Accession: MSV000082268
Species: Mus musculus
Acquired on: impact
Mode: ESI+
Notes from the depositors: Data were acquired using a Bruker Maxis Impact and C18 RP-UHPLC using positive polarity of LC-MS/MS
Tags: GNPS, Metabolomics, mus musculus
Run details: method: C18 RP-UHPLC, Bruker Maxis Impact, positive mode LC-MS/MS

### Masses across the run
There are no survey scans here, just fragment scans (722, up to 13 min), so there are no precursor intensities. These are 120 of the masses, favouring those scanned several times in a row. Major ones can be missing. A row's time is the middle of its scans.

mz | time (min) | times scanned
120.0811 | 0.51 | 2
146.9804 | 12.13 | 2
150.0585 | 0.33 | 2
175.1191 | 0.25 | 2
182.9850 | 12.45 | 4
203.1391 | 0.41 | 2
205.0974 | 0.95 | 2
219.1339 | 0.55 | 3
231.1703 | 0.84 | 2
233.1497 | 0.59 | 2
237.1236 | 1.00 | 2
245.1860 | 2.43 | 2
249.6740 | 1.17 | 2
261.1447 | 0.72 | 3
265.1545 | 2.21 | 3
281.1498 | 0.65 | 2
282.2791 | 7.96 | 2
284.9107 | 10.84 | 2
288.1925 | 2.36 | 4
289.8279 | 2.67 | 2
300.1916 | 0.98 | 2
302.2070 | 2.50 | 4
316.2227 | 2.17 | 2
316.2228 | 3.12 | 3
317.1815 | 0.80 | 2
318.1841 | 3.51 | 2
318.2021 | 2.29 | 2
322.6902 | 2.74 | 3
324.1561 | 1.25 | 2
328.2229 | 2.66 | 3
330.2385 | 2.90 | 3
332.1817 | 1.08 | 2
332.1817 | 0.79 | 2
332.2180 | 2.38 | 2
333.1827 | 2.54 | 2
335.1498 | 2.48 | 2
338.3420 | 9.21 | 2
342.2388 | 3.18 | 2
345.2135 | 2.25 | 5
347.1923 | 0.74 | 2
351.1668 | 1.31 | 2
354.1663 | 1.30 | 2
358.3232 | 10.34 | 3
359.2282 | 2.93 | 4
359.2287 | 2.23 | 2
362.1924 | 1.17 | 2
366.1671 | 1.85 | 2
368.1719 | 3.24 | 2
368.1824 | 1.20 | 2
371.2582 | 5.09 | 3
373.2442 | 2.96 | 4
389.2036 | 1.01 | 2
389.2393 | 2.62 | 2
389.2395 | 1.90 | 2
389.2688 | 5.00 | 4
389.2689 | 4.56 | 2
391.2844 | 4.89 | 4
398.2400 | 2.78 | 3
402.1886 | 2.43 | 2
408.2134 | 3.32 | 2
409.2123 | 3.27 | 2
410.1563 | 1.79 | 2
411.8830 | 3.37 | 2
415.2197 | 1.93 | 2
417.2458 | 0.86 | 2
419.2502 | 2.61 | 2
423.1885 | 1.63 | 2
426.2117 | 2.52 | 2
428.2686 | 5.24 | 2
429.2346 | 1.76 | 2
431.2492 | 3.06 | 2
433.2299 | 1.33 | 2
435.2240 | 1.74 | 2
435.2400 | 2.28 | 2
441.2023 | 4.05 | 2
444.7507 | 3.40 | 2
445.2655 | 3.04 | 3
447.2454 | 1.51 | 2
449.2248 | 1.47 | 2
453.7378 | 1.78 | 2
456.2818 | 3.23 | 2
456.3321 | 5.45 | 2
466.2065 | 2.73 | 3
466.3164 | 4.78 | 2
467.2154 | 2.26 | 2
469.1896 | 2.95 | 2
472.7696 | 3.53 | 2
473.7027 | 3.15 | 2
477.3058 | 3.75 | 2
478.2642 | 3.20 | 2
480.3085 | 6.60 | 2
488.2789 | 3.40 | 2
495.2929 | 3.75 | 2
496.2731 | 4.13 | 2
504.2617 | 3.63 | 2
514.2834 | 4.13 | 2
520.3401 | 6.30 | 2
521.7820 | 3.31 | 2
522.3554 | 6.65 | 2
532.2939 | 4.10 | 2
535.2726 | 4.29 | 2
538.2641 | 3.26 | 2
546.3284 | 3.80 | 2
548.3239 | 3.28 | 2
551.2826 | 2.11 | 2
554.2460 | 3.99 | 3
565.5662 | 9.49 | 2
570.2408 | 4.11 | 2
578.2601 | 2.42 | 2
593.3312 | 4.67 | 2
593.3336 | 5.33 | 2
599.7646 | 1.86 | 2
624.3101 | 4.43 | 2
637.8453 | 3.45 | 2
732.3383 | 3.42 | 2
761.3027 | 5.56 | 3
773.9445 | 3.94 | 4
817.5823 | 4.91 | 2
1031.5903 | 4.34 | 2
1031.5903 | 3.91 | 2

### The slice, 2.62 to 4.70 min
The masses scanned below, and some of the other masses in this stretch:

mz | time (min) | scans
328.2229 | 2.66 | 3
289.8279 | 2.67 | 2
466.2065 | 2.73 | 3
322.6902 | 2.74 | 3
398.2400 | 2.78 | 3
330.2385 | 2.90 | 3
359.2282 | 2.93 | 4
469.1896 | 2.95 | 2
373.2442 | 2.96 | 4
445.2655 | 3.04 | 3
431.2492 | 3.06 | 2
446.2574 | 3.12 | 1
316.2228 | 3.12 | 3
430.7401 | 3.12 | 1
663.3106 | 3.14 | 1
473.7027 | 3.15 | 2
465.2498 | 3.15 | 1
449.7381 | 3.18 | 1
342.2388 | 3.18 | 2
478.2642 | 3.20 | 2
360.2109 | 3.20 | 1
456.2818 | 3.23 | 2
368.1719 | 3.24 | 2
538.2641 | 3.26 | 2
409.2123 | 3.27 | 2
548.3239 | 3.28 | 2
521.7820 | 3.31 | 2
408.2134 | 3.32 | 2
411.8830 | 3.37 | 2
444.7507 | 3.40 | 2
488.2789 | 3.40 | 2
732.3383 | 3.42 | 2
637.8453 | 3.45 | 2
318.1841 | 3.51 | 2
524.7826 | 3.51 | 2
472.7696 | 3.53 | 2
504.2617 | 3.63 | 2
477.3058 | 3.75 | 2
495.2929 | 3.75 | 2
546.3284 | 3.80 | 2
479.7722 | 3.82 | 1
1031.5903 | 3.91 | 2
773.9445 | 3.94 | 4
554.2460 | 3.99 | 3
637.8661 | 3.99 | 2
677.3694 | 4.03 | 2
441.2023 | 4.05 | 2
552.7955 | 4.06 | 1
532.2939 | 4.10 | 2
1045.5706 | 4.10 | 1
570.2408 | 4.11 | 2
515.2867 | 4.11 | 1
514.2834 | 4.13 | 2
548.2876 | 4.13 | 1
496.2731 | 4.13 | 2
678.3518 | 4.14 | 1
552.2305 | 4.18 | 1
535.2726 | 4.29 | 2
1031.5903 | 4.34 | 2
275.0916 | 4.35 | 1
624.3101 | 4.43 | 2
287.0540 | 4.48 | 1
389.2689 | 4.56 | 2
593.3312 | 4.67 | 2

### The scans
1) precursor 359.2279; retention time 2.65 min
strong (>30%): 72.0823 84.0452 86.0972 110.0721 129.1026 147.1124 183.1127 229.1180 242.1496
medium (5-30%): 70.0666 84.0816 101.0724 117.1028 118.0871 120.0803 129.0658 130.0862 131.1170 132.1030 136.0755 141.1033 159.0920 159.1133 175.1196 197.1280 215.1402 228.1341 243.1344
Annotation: Ion formula probably C16H31N4O5+. This scan alone may not settle the call. Estimated probability 0.62.
Peaks:
- 84.0452 C4H6NO+
- 84.0816 C5H10N+
- 86.0972 C5H12N+
- 110.0721 C5H8N3+
- 117.1028 C5H13N2O+
- 118.0871 C5H12NO2+
- 129.0658 C5H9N2O2+
- 130.0862 C6H12NO2+
- 132.1030 C6H14NO2+
- 141.1033 C7H13N2O+
- 147.1124 C6H15N2O2+
- 159.0920 C10H11N2+
- 159.1133 C7H15N2O2+
- 175.1196 C6H15N4O2+ loss of C10H16O3
- 183.1127 C9H15N2O2+ loss of C7H16N2O3
- 197.1280 C10H17N2O2+ loss of C6H14N2O3
- 228.1341 C10H18N3O3+ loss of C6H13NO2
- 229.1180 C10H17N2O4+ loss of C6H14N2O
- 242.1496 C11H20N3O3+ loss of C5H11NO2
- 243.1344 C11H19N2O4+ loss of C5H12N2O

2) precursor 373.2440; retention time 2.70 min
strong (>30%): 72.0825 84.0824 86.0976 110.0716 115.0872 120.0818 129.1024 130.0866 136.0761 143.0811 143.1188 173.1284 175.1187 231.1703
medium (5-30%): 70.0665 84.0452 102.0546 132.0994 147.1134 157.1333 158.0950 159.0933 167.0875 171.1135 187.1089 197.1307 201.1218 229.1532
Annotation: Ion formula probably C17H33N4O5+. This ion alone may not settle the call. Estimated probability 0.84.
Peaks:
- 84.0452 C4H6NO+
- 102.0546 C4H8NO2+
- 110.0716 C5H8N3+
- 115.0872 C5H11N2O+
- 130.0866 C6H12NO2+
- 143.0811 C6H11N2O2+
- 143.1188 C7H15N2O+
- 147.1134 C6H15N2O2+
- 157.1333 C8H17N2O+
- 171.1135 C8H15N2O2+
- 173.1284 C8H17N2O2+
- 175.1187 C6H15N4O2+ loss of C11H18O3
- 231.1703 C11H23N2O3+ loss of C6H10N2O2

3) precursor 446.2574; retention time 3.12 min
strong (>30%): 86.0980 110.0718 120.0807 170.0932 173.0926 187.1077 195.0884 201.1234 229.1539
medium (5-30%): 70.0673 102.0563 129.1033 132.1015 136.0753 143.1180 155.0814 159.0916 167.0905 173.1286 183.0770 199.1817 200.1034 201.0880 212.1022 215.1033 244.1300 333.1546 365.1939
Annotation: By mass alone: 173.1286 C8H17N2O2+, 173.0926 C7H13N2O3+, 159.0916 C10H11N2+, 155.0814 C7H11N2O2+, 143.1180 C7H15N2O+. Commonly read as 159.0916 (tryptophan immonium), though other structures fit. Formula: undetermined. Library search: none.

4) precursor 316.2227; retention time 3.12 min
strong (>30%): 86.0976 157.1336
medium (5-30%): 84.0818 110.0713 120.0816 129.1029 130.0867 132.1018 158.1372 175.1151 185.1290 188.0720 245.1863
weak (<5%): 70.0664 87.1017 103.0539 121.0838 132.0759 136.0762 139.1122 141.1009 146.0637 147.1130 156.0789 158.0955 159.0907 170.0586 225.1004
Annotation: Ion C15H30N3O4+, likely [M+H]+ of C15H29N3O4; structure open. Estimated probability 0.70.
Peaks:
- 110.0713 C5H8N3+
- 130.0867 C6H12NO2+ loss of C9H18N2O2
- 132.1018 C6H14NO2+ loss of C9H16N2O2
- 157.1336 C8H17N2O+ loss of C7H13NO3
- 185.1290 C9H17N2O2+ loss of C6H13NO2
- 245.1863 C12H25N2O3+ loss of C3H5NO

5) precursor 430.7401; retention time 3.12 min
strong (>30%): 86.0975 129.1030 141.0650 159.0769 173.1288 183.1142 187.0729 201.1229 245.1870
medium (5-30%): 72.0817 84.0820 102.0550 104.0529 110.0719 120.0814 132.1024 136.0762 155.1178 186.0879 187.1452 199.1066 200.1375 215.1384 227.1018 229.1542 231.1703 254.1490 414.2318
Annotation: By mass alone: 173.1288 C8H17N2O2+, 159.0769 C6H11N2O3+, 155.1178 C8H15N2O+, 132.1024 C6H14NO2+, 102.0550 C4H8NO2+. Formula: undetermined. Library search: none.

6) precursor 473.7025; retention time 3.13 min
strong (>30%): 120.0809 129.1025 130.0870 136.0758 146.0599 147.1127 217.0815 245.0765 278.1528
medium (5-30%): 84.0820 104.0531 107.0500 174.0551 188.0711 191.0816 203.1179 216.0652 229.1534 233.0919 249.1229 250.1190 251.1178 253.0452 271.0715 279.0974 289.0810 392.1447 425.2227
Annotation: By mass alone: 147.1127 C6H15N2O2+, 130.0870 C6H12NO2+. Formula: undetermined. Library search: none.

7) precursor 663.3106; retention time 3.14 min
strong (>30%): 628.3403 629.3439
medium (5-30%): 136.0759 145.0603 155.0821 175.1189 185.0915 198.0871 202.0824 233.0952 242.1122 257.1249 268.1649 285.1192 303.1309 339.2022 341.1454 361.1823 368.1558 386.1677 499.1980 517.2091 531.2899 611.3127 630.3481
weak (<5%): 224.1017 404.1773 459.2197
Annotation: By mass alone: 155.0821 C7H11N2O2+, 145.0603 C5H9N2O3+. Formula: undetermined. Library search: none.

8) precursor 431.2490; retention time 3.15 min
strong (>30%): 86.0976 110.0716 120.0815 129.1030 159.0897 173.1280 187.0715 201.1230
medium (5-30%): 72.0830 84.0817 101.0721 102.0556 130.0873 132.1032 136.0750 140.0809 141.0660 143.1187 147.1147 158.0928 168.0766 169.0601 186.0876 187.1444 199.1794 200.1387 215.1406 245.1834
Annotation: Ion C19H35N4O7+, likely [M+H]+ of C19H34N4O7; structure open. Estimated probability 0.88.
Peaks:
- 84.0817 C5H10N+
- 102.0556 C4H8NO2+
- 110.0716 C5H8N3+
- 130.0873 C6H12NO2+
- 141.0660 C6H9N2O2+
- 143.1187 C7H15N2O+
- 158.0928 C6H12N3O2+
- 168.0766 C7H10N3O2+
- 169.0601 C7H9N2O3+
- 173.1280 C8H17N2O2+
- 186.0876 C7H12N3O3+
- 187.0715 C7H11N2O4+
- 187.1444 C9H19N2O2+
- 200.1387 C9H18N3O2+
- 201.1230 C9H17N2O3+

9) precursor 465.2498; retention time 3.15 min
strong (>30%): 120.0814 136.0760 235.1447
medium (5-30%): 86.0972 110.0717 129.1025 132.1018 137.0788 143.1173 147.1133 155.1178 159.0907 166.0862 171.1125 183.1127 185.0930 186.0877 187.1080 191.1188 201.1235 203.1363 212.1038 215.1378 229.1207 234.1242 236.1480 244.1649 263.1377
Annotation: By mass alone: 155.1178 C8H15N2O+, 147.1133 C6H15N2O2+, 132.1018 C6H14NO2+, 110.0717 C5H8N3+. Formula: undetermined. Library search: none.

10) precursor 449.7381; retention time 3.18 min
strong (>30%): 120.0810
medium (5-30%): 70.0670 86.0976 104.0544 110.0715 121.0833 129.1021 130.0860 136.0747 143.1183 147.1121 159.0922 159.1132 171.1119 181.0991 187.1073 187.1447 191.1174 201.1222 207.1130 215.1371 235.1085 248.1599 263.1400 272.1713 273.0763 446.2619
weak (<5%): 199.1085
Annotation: By mass alone: 159.1132 C7H15N2O2+, 159.0922 C10H11N2+, 143.1183 C7H15N2O+, 130.0860 C6H12NO2+, 110.0715 C5H8N3+. Commonly read as 110.0715 (histidine immonium), though other structures fit. Formula: undetermined. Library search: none.

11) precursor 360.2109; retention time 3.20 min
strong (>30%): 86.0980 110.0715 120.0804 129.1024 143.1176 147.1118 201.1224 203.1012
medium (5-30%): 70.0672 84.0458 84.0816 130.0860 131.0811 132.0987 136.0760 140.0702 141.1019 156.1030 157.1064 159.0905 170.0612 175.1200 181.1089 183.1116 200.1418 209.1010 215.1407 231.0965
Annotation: By mass alone: 143.1176 C7H15N2O+, 131.0811 C5H11N2O2+, 130.0860 C6H12NO2+, 110.0715 C5H8N3+. Commonly read as 110.0715 (histidine immonium), though other structures fit. Formula: undetermined. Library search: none.

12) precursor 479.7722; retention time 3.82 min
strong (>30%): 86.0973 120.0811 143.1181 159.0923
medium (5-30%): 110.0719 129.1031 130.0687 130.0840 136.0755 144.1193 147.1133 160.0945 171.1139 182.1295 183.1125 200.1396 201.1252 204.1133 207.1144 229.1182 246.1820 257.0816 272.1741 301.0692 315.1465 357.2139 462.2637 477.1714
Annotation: By mass alone: 159.0923 C10H11N2+, 147.1133 C6H15N2O2+, 143.1181 C7H15N2O+. Commonly read as 159.0923 (tryptophan immonium), though other structures fit. Formula: undetermined. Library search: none.

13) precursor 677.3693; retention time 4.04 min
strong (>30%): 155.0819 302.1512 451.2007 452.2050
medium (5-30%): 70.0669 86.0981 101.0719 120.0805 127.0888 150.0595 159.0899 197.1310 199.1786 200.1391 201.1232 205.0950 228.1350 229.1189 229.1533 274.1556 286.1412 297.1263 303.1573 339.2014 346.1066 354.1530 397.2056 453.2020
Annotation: Ion C33H53N6O7S+, likely [M+H]+ of C33H52N6O7S; structure open. Estimated probability 0.85. Class: Polypeptides.
Peaks:
- 101.0719 C4H9N2O+
- 155.0819 C7H11N2O2+
- 200.1391 C9H18N3O2+
- 201.1232 C9H17N2O3+
- 228.1350 C10H18N3O3+
- 274.1556 C15H20N3O2+
- 354.1530 C21H24NO2S+
- 451.2007 C21H31N4O5S+
- 453.2020 C25H29N2O6+

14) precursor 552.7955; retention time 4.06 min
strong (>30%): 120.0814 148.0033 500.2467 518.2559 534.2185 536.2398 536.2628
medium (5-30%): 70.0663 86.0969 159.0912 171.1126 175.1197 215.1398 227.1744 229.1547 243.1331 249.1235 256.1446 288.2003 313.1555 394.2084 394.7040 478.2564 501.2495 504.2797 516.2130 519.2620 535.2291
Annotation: By mass alone: 159.0912 C10H11N2+, 86.0969 C5H12N+. Commonly read as 159.0912 (tryptophan immonium), 86.0969 (leucine or isoleucine immonium), though other structures fit. Formula: undetermined. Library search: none.

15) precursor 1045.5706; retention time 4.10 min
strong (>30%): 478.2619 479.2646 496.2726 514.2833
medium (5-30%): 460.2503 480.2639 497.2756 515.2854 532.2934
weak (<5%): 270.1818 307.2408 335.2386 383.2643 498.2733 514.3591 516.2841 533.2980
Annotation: Ion formula probably C52H89N2O15S2+. This ion alone may not settle the call. Estimated probability 0.54.
Peaks:
- 478.2619 C26H40NO5S+
- 496.2726 C26H42NO6S+
- 514.2833 C26H44NO7S+

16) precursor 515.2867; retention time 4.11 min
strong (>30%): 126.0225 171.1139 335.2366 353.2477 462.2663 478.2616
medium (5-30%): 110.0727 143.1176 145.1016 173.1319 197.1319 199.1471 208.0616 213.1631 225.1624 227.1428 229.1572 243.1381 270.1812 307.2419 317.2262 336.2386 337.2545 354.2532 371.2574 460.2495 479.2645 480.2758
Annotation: Ion C26H44NO7S+, likely [M+H]+ of C26H43NO7S; structure open. Estimated probability 0.90. Class: Steroids and steroid derivatives. The selected precursor is its M+1 isotope peak.

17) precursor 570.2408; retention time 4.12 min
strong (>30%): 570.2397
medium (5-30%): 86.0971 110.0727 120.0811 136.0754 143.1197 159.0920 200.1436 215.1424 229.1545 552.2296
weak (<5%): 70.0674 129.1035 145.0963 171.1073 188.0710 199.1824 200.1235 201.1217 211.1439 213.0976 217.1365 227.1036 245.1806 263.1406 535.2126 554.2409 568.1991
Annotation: Precursor loses H2O to 552.2296. By mass alone: 159.0920 C10H11N2+, 86.0971 C5H12N+. Commonly read as 159.0920 (tryptophan immonium), 86.0971 (leucine or isoleucine immonium), though other structures fit. Formula: undetermined. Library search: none.

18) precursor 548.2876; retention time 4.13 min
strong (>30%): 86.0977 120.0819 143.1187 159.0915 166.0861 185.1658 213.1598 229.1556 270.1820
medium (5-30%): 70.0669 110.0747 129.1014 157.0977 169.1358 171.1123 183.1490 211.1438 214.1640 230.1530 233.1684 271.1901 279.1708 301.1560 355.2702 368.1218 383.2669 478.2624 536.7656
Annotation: By mass alone: 159.0915 C10H11N2+, 157.0977 C7H13N2O2+. Commonly read as 159.0915 (tryptophan immonium), though other structures fit. Formula: undetermined. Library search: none.

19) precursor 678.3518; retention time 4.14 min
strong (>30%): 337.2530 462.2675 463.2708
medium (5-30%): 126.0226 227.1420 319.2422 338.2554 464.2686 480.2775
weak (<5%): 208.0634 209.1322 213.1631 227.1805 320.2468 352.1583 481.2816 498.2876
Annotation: Ion C32H56NO12S+, likely [M+H]+ of C32H55NO12S; structure open.

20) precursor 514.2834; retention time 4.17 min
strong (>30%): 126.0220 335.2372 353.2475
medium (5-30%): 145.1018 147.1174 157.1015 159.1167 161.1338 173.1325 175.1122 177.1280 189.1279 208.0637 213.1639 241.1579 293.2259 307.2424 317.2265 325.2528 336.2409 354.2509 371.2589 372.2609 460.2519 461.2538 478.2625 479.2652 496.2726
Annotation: [M+H]+ of C26H43NO7S; best candidate, uncertain: 7-oxo-taurodeoxycholate, CC(CCC(=O)NCCS(=O)(=O)O)C1CCC2C3C(=O)CC4CC(O)CCC4(C)C3CC(O)C12C. Estimated probability 0.66. Class: Steroids and steroid derivatives.
Peaks:
- 126.0220 C2H8NO3S+
- 145.1018 C11H13+
- 147.1174 C11H15+
- 157.1015 C12H13+
- 159.1167 C12H15+
- 173.1325 C13H17+
- 175.1122 C12H15O+
- 177.1280 C12H17O+
- 189.1279 C13H17O+
- 208.0637 C7H14NO4S+
- 213.1639 C16H21+
- 307.2424 C23H31+
- 317.2265 C24H29+
- 325.2528 C23H33O+
- 335.2372 C24H31O+
- 353.2475 C24H33O2+
- 371.2589 C24H35O3+
- 460.2519 C26H38NO4S+ loss of 3 H2O
- 478.2625 C26H40NO5S+ loss of 2 H2O
- 496.2726 C26H42NO6S+ loss of H2O
Possible structures for C26H43NO7S [M+H]+ (probability):
- 7-oxo-taurodeoxycholate, CC(CCC(=O)NCCS(=O)(=O)O)C1CCC2C3C(=O)CC4CC(O)CCC4(C)C3CC(O)C12C (0.66)
- not listed (0.34)

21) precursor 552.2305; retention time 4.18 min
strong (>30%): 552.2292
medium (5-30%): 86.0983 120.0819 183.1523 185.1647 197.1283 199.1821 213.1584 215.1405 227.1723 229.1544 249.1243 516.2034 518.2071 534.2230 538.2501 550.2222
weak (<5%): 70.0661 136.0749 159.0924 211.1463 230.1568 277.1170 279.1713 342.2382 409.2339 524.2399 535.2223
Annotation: Ion formula probably C24H34N5O10+. The call may need more than this one scan.

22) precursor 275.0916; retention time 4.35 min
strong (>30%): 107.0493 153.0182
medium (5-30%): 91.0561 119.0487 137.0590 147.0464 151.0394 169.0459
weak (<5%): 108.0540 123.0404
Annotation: [M+H]+ of C15H14O5; probably phloretin, O=C(CCc1ccc(O)cc1)c1c(O)cc(O)cc1O or a near isomer. Estimated probability 0.74. Class: Linear 1,3-diarylpropanoids.
Peaks:
- 107.0493 C7H7O+ loss of C8H8O4
- 119.0487 C8H7O+ loss of C7H8O4
- 137.0590 C8H9O2+ loss of C7H6O3
- 151.0394 C8H7O3+ loss of C7H8O2
- 153.0182 C7H5O4+ loss of C8H10O
Possible structures for C15H14O5 [M+H]+ (probability):
- phloretin, O=C(CCc1ccc(O)cc1)c1c(O)cc(O)cc1O (0.43)
- not listed (0.57)

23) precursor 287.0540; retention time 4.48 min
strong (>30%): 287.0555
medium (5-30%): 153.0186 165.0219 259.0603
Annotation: Ion formula probably C10H12ClN4O4+. Estimated probability 0.55.
Peaks:
- 153.0186 C7H5O4+ loss of C3H7ClN4
- 165.0219 C8H6ClN2+ loss of C2H6N2O4
- 259.0603 C9H12ClN4O3+ loss of CO
- 287.0555 precursor

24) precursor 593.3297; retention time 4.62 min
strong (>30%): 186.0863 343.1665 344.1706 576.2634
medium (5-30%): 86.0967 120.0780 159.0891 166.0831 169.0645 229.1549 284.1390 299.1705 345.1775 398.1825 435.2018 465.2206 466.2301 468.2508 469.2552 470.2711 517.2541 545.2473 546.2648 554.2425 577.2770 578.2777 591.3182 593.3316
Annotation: By mass alone: 86.0967 C5H12N+. Formula: undetermined. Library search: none.

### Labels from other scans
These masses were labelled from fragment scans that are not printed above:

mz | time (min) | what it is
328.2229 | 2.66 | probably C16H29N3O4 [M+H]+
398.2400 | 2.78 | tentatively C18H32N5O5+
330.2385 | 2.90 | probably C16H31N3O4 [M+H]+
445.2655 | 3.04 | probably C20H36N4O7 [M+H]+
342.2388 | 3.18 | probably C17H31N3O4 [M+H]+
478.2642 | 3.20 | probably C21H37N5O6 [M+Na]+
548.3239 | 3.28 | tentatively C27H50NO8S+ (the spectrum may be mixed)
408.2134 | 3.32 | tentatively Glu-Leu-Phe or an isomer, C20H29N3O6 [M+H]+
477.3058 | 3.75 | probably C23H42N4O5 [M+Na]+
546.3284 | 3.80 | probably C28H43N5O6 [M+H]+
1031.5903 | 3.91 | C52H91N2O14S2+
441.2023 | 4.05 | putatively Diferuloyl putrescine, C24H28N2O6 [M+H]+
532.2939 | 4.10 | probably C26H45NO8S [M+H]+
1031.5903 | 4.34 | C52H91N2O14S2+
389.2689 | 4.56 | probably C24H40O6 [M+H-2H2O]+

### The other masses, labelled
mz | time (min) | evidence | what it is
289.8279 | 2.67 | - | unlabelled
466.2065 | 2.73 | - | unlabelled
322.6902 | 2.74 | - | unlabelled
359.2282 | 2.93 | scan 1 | tentatively C16H31N4O5+
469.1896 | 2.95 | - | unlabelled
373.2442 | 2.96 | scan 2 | tentatively C17H33N4O5+
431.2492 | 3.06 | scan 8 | probably C19H34N4O7 [M+H]+
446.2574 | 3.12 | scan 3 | unlabelled
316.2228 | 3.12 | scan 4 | probably C15H29N3O4 [M+H]+
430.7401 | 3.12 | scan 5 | unlabelled
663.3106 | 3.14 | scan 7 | unlabelled
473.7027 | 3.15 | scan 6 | unlabelled
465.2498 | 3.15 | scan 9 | unlabelled
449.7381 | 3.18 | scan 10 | unlabelled
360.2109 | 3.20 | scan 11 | unlabelled
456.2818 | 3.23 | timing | probably [M+H]+ of the molecule that gives 478.2642 (C21H37N5O6)
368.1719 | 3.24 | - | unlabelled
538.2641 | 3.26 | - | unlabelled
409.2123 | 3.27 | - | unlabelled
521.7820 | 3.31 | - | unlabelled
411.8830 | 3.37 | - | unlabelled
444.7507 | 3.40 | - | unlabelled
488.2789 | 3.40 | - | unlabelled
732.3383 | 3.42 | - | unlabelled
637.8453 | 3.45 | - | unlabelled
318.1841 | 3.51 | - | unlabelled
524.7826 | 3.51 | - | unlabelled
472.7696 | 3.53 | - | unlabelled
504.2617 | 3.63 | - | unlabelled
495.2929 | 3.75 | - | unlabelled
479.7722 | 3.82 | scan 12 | unlabelled
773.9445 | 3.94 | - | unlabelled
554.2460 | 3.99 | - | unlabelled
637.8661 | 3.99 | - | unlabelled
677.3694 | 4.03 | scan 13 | probably C33H52N6O7S [M+H]+
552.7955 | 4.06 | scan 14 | unlabelled
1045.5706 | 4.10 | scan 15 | tentatively C52H89N2O15S2+
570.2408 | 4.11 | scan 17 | unlabelled
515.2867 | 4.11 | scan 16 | perhaps an isotope peak of C26H44NO7S+
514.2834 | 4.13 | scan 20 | tentatively 7-oxo-taurodeoxycholate, C26H43NO7S [M+H]+
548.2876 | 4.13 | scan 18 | unlabelled
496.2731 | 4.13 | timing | probably [M+H-H2O]+ of the molecule that gives 514.2834 (tentatively 7-oxo-taurodeoxycholate)
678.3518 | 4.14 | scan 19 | probably C32H55NO12S [M+H]+
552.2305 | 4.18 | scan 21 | tentatively C24H34N5O10+
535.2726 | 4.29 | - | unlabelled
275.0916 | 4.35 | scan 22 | likely phloretin or an isomer, C15H14O5 [M+H]+
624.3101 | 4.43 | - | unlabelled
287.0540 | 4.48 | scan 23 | tentatively C10H12ClN4O4+
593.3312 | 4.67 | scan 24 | unlabelled

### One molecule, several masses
- At 3.20 min, 2 masses probably come from one molecule, C21H37N5O6: 478.2642 [M+Na]+ and 456.2818 [M+H]+.
- At 4.13 min, 2 masses probably come from one molecule, tentatively 7-oxo-taurodeoxycholate (C26H43NO7S): 514.2834 [M+H]+ and 496.2731 [M+H-H2O]+.